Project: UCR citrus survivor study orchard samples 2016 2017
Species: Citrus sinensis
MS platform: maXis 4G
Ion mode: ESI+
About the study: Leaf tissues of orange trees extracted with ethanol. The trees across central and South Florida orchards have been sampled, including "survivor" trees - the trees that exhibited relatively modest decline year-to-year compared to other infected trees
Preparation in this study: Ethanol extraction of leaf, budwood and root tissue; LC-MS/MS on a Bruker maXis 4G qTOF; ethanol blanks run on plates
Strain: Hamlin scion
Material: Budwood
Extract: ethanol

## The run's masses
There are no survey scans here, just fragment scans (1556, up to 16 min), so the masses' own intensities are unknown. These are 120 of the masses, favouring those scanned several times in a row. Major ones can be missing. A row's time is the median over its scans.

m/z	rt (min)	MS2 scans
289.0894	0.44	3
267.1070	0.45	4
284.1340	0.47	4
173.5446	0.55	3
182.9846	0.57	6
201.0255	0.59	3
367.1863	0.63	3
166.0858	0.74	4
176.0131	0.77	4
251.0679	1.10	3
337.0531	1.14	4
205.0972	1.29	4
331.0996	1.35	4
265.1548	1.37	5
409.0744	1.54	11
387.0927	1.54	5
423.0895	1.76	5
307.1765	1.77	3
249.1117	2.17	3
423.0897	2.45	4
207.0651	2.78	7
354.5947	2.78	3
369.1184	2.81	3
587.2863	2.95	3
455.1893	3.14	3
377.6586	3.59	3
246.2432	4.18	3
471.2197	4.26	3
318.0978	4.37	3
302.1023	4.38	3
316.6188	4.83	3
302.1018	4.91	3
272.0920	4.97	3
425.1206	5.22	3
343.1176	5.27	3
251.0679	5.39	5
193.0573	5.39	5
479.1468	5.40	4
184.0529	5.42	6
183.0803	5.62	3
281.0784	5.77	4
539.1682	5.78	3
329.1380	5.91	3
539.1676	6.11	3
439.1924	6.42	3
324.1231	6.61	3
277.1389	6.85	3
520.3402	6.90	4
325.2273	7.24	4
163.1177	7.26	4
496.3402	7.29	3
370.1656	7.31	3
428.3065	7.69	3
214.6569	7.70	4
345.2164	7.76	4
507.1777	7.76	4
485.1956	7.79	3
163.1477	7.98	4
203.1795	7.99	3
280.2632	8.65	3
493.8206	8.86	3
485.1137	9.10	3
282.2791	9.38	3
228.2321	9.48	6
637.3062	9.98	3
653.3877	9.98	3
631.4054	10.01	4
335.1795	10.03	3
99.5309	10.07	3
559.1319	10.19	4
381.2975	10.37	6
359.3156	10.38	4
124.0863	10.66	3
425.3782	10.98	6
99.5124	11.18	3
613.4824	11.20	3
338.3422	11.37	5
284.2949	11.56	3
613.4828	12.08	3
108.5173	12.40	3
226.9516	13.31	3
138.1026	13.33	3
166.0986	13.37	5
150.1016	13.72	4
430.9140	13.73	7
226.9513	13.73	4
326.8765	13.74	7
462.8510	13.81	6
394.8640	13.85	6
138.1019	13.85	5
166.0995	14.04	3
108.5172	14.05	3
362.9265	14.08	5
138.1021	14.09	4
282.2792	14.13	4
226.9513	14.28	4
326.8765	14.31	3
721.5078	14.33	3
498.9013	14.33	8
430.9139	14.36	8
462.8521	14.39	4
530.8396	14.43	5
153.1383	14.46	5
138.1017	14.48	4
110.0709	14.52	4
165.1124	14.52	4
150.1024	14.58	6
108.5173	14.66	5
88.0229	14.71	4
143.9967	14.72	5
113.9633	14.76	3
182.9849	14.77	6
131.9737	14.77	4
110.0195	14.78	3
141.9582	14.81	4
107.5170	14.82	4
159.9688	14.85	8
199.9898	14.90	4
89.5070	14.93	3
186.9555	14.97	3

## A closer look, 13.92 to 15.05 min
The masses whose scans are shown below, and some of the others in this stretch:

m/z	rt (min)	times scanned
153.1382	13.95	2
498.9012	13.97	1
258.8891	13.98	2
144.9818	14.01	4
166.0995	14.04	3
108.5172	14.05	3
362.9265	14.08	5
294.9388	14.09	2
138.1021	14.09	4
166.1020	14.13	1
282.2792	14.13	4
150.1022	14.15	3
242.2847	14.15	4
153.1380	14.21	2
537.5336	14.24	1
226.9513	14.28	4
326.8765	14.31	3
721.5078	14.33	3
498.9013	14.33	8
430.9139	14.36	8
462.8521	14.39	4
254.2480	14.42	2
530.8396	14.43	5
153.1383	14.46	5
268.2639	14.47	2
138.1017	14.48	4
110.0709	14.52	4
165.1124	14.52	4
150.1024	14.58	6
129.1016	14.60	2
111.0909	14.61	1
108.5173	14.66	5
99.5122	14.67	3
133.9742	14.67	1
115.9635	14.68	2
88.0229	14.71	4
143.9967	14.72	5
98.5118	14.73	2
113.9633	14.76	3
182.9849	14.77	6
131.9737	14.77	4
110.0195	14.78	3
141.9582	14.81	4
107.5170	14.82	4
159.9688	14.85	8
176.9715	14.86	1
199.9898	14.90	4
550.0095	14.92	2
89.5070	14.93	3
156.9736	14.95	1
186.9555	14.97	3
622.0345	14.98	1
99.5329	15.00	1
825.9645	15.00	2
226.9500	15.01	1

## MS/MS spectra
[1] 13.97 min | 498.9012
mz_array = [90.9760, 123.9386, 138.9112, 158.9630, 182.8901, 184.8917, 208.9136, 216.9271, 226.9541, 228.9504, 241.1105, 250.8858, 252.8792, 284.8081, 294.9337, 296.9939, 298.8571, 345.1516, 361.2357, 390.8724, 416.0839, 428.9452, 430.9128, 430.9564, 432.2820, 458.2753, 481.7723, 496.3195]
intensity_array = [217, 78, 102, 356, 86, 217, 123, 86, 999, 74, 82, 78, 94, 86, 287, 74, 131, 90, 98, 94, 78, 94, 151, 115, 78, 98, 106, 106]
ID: Likely salt cluster ion.

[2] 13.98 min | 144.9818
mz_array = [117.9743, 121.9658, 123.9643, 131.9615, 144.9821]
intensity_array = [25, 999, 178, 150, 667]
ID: Likely inorganic or metal-containing ion.

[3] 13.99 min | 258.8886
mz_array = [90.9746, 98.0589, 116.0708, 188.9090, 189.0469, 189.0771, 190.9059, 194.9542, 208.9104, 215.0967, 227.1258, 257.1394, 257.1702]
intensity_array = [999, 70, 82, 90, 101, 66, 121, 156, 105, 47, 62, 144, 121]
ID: Likely inorganic or metal-containing ion.

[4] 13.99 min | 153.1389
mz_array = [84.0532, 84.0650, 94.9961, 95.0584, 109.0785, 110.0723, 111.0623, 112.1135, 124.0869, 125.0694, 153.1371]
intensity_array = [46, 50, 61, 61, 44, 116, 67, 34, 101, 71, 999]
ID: Ion formula C9H17N2+; adduct and structure open. This scan alone may not settle the call.

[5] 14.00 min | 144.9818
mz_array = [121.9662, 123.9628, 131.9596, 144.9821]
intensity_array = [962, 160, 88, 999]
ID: Likely inorganic or metal-containing ion.

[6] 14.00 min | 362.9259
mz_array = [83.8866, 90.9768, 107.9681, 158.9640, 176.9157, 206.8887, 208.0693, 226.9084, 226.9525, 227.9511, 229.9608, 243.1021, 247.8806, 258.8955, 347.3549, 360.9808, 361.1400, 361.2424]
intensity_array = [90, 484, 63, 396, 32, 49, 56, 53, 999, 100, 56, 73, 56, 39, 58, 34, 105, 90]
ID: Likely salt cluster ion.

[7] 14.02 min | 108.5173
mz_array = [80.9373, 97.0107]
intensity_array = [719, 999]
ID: Likely inorganic or metal-containing ion. This scan alone may not settle the call.

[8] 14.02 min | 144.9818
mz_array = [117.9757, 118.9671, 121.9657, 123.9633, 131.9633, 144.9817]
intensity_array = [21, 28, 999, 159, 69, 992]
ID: Likely inorganic or metal-containing ion.

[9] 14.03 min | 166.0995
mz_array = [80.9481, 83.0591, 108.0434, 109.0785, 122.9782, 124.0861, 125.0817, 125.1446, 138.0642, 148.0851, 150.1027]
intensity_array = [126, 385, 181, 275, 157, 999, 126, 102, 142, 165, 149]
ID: Low-mass fragments fit 150.1027 C8H12N3+.

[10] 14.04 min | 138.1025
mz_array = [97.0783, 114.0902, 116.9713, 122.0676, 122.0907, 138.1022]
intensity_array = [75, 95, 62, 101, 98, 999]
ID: Tentative composition C7H12N3+.

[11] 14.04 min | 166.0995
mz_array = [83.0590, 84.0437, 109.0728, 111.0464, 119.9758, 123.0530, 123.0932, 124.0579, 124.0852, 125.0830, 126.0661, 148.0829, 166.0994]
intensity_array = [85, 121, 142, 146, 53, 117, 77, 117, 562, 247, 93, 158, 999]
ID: Precursor loses HNCO to 123.0932.

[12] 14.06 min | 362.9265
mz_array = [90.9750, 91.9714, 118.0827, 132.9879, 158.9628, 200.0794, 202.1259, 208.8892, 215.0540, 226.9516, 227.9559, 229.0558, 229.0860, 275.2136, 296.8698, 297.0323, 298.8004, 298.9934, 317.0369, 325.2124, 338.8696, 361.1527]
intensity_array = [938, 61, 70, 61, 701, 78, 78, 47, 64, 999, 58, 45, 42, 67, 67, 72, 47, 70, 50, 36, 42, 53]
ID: Likely salt cluster ion.

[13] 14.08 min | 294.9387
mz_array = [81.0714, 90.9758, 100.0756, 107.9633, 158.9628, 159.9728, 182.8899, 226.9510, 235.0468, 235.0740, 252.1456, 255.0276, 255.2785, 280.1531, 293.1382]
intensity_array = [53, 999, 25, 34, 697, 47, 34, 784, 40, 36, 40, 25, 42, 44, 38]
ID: Likely salt cluster ion.

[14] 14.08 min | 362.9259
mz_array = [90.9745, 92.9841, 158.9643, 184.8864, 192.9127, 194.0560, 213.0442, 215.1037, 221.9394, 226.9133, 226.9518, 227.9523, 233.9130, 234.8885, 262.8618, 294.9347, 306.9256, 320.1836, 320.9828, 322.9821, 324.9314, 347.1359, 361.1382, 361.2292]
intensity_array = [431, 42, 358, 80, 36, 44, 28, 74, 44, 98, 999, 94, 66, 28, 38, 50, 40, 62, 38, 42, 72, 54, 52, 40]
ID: Likely salt cluster ion.

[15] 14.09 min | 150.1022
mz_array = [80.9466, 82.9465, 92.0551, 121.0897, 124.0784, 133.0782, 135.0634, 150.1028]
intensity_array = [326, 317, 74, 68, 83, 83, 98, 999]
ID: Tentative composition C8H12N3+. This scan alone may not settle the call.

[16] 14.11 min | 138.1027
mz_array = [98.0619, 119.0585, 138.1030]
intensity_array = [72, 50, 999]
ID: Tentative composition C7H12N3+. This scan alone may not settle the call.

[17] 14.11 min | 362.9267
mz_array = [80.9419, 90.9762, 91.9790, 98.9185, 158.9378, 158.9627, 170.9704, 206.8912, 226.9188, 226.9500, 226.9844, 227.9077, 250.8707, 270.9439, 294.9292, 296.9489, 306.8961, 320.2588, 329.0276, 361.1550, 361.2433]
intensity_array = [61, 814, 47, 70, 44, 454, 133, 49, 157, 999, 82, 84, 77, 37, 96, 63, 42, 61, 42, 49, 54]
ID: Likely salt cluster ion.

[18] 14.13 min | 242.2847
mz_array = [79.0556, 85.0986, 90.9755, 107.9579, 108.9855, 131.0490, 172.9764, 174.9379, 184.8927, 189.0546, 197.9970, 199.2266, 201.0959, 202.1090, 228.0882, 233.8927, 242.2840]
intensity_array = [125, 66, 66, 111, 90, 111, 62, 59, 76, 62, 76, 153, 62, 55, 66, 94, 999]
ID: Tentative composition C16H36N+. This scan alone may not settle the call.

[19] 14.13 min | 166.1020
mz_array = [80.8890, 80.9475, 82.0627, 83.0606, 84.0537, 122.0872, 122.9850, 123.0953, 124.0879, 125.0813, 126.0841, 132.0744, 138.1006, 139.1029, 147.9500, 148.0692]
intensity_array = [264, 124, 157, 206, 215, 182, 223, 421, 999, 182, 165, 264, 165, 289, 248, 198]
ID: Precursor loses HNCO to 123.0953.

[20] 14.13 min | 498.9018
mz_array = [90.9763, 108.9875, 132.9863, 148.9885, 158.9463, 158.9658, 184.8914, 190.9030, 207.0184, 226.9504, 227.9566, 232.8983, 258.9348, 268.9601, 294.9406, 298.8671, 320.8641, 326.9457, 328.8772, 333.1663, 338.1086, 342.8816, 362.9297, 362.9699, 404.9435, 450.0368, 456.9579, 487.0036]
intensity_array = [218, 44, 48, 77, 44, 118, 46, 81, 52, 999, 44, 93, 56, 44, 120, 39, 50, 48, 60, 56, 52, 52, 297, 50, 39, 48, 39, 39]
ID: Likely salt cluster ion.

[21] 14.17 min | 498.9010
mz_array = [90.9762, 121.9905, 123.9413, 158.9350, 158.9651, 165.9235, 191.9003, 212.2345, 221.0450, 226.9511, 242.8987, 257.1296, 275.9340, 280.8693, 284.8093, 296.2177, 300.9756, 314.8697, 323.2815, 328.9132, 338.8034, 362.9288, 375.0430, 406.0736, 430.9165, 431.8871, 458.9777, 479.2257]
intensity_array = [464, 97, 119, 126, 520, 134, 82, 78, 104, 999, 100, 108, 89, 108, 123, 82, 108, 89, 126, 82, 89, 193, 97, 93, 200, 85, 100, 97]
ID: Likely salt cluster ion.

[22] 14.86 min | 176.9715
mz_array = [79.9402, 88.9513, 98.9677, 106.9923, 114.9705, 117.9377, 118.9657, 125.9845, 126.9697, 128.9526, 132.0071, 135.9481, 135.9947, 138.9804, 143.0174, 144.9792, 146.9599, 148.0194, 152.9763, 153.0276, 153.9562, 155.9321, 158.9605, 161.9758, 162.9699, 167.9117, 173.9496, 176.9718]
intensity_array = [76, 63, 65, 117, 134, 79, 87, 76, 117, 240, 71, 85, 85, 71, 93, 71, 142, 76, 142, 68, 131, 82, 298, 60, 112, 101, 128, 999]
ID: Assigned ions: 158.9605 CH5O5P2+, 146.9599 H5O5P2+, 114.9705 H5O3P2+. Tentative composition CH7O6P2+.

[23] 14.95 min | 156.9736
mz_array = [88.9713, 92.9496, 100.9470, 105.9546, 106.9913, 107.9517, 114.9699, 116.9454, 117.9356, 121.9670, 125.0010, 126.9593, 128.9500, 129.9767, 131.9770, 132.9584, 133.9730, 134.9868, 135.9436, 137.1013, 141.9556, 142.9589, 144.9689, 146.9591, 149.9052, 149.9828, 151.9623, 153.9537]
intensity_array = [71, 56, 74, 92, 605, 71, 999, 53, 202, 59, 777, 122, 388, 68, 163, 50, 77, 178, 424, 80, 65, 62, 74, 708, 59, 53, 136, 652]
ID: Likely inorganic or metal-containing ion.

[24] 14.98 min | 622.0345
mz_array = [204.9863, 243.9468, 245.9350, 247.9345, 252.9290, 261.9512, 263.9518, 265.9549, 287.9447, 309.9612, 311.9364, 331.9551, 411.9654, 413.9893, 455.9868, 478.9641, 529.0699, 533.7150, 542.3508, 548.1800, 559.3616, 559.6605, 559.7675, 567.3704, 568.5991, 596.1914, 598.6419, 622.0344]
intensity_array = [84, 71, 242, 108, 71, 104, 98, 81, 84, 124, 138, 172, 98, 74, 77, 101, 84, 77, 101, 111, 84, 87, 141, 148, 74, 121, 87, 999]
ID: Likely inorganic or metal-containing ion.

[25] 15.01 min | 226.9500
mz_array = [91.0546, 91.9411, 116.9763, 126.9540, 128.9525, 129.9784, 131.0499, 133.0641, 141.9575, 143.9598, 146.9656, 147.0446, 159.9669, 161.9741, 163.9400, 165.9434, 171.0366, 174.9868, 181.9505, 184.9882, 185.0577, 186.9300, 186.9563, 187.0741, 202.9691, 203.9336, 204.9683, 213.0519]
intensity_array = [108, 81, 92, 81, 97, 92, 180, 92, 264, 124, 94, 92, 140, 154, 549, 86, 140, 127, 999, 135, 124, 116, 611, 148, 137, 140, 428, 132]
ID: Likely salt cluster ion.

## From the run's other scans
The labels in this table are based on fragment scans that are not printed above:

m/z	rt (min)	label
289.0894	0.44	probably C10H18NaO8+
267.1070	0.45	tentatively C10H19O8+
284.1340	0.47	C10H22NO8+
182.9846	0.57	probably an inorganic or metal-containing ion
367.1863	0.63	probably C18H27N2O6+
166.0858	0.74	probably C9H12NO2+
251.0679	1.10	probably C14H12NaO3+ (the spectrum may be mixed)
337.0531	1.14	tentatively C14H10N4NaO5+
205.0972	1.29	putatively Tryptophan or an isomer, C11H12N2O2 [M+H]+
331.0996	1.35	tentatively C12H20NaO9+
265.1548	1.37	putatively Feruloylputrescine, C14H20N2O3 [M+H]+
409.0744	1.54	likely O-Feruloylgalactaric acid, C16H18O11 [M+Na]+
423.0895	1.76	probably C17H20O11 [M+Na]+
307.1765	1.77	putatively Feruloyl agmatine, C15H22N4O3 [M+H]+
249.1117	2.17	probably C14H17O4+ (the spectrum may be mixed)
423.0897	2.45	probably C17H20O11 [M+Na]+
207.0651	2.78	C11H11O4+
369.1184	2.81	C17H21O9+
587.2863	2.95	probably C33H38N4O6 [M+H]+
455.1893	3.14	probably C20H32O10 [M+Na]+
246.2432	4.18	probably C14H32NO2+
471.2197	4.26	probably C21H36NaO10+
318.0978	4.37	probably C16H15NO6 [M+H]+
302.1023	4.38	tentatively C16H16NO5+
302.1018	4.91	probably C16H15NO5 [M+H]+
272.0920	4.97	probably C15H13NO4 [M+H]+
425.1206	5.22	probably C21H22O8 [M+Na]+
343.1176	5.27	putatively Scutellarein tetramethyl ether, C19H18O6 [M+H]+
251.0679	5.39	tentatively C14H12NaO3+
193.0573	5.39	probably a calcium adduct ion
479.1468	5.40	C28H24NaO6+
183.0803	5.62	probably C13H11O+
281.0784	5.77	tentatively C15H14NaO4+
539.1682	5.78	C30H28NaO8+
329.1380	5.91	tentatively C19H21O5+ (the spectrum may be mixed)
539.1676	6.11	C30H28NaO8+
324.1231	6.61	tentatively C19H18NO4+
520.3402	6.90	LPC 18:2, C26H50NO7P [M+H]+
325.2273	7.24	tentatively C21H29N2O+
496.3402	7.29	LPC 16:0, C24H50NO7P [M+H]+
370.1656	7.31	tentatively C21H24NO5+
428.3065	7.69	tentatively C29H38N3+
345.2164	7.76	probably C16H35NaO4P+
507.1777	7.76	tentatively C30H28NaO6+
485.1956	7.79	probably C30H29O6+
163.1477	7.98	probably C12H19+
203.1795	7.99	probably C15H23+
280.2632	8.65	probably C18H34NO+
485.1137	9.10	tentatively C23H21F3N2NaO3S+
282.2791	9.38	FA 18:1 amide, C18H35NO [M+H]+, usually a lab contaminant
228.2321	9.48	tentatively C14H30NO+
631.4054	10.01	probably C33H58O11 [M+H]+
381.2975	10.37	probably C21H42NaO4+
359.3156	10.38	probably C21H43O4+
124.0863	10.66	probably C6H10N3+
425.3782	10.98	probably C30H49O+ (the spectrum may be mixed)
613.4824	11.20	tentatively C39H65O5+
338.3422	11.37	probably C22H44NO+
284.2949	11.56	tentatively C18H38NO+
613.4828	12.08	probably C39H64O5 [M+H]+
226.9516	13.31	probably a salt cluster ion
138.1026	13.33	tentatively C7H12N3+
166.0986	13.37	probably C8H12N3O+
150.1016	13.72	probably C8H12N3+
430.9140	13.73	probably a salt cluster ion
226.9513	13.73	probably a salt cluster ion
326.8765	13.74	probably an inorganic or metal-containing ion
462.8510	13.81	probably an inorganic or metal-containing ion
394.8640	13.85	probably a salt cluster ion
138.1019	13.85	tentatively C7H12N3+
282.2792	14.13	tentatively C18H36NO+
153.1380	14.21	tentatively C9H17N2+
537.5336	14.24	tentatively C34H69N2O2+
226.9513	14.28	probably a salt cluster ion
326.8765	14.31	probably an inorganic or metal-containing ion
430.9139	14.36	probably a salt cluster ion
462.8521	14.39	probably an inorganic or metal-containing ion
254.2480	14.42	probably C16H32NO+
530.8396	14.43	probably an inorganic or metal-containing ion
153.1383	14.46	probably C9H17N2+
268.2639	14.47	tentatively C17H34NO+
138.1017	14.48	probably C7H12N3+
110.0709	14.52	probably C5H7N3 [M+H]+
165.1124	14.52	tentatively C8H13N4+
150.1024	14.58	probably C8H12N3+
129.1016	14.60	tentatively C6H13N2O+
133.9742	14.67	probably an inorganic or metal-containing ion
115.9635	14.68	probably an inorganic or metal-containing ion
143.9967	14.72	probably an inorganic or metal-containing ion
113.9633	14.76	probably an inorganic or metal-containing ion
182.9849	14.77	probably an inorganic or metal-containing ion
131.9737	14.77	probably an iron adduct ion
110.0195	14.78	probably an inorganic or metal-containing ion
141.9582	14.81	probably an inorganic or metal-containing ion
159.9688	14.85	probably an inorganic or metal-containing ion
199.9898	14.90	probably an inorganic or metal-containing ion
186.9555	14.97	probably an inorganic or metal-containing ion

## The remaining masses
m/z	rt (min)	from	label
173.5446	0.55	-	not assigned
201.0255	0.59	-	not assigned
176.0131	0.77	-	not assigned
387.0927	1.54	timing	probably [M+H]+ of the molecule that gives 409.0744 (likely O-Feruloylgalactaric acid)
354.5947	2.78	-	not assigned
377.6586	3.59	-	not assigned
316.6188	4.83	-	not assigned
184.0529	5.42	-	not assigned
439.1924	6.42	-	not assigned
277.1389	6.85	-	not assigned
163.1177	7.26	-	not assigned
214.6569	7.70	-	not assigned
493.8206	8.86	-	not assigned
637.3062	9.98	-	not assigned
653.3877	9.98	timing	probably [M+Na]+ of the molecule that gives 631.4054 (C33H58O11)
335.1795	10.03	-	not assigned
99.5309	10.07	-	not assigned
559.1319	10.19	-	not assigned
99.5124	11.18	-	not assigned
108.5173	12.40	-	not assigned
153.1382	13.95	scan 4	probably C9H17N2+
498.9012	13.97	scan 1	probably a salt cluster ion
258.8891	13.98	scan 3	probably an inorganic or metal-containing ion
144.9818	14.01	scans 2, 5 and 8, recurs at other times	probably an inorganic or metal-containing ion (perhaps background, or a peak's tail)
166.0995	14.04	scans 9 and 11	not assigned
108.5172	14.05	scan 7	probably an inorganic or metal-containing ion
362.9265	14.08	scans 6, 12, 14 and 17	probably a salt cluster ion
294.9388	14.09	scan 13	probably a salt cluster ion
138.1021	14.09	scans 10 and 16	tentatively C7H12N3+
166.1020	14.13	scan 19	not assigned
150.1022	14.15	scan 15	tentatively C8H12N3+
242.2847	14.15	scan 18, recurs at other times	tentatively C16H36N+ (perhaps background, or a peak's tail)
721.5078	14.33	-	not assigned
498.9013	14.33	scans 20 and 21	probably a salt cluster ion
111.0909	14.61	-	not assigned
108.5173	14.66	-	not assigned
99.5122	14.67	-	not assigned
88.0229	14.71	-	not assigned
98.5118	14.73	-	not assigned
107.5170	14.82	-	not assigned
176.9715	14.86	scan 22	tentatively CH7O6P2+
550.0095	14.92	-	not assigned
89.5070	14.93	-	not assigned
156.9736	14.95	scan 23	probably an inorganic or metal-containing ion
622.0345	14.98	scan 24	probably an inorganic or metal-containing ion
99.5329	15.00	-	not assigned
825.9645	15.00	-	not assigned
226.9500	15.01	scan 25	probably a salt cluster ion

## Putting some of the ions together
- At 1.54 min, 2 masses probably come from one molecule, likely O-Feruloylgalactaric acid (C16H18O11): 409.0744 [M+Na]+ and 387.0927 [M+H]+.
- At 10.01 min, 2 masses probably come from one molecule, C33H58O11: 631.4054 [M+H]+ and 653.3877 [M+Na]+.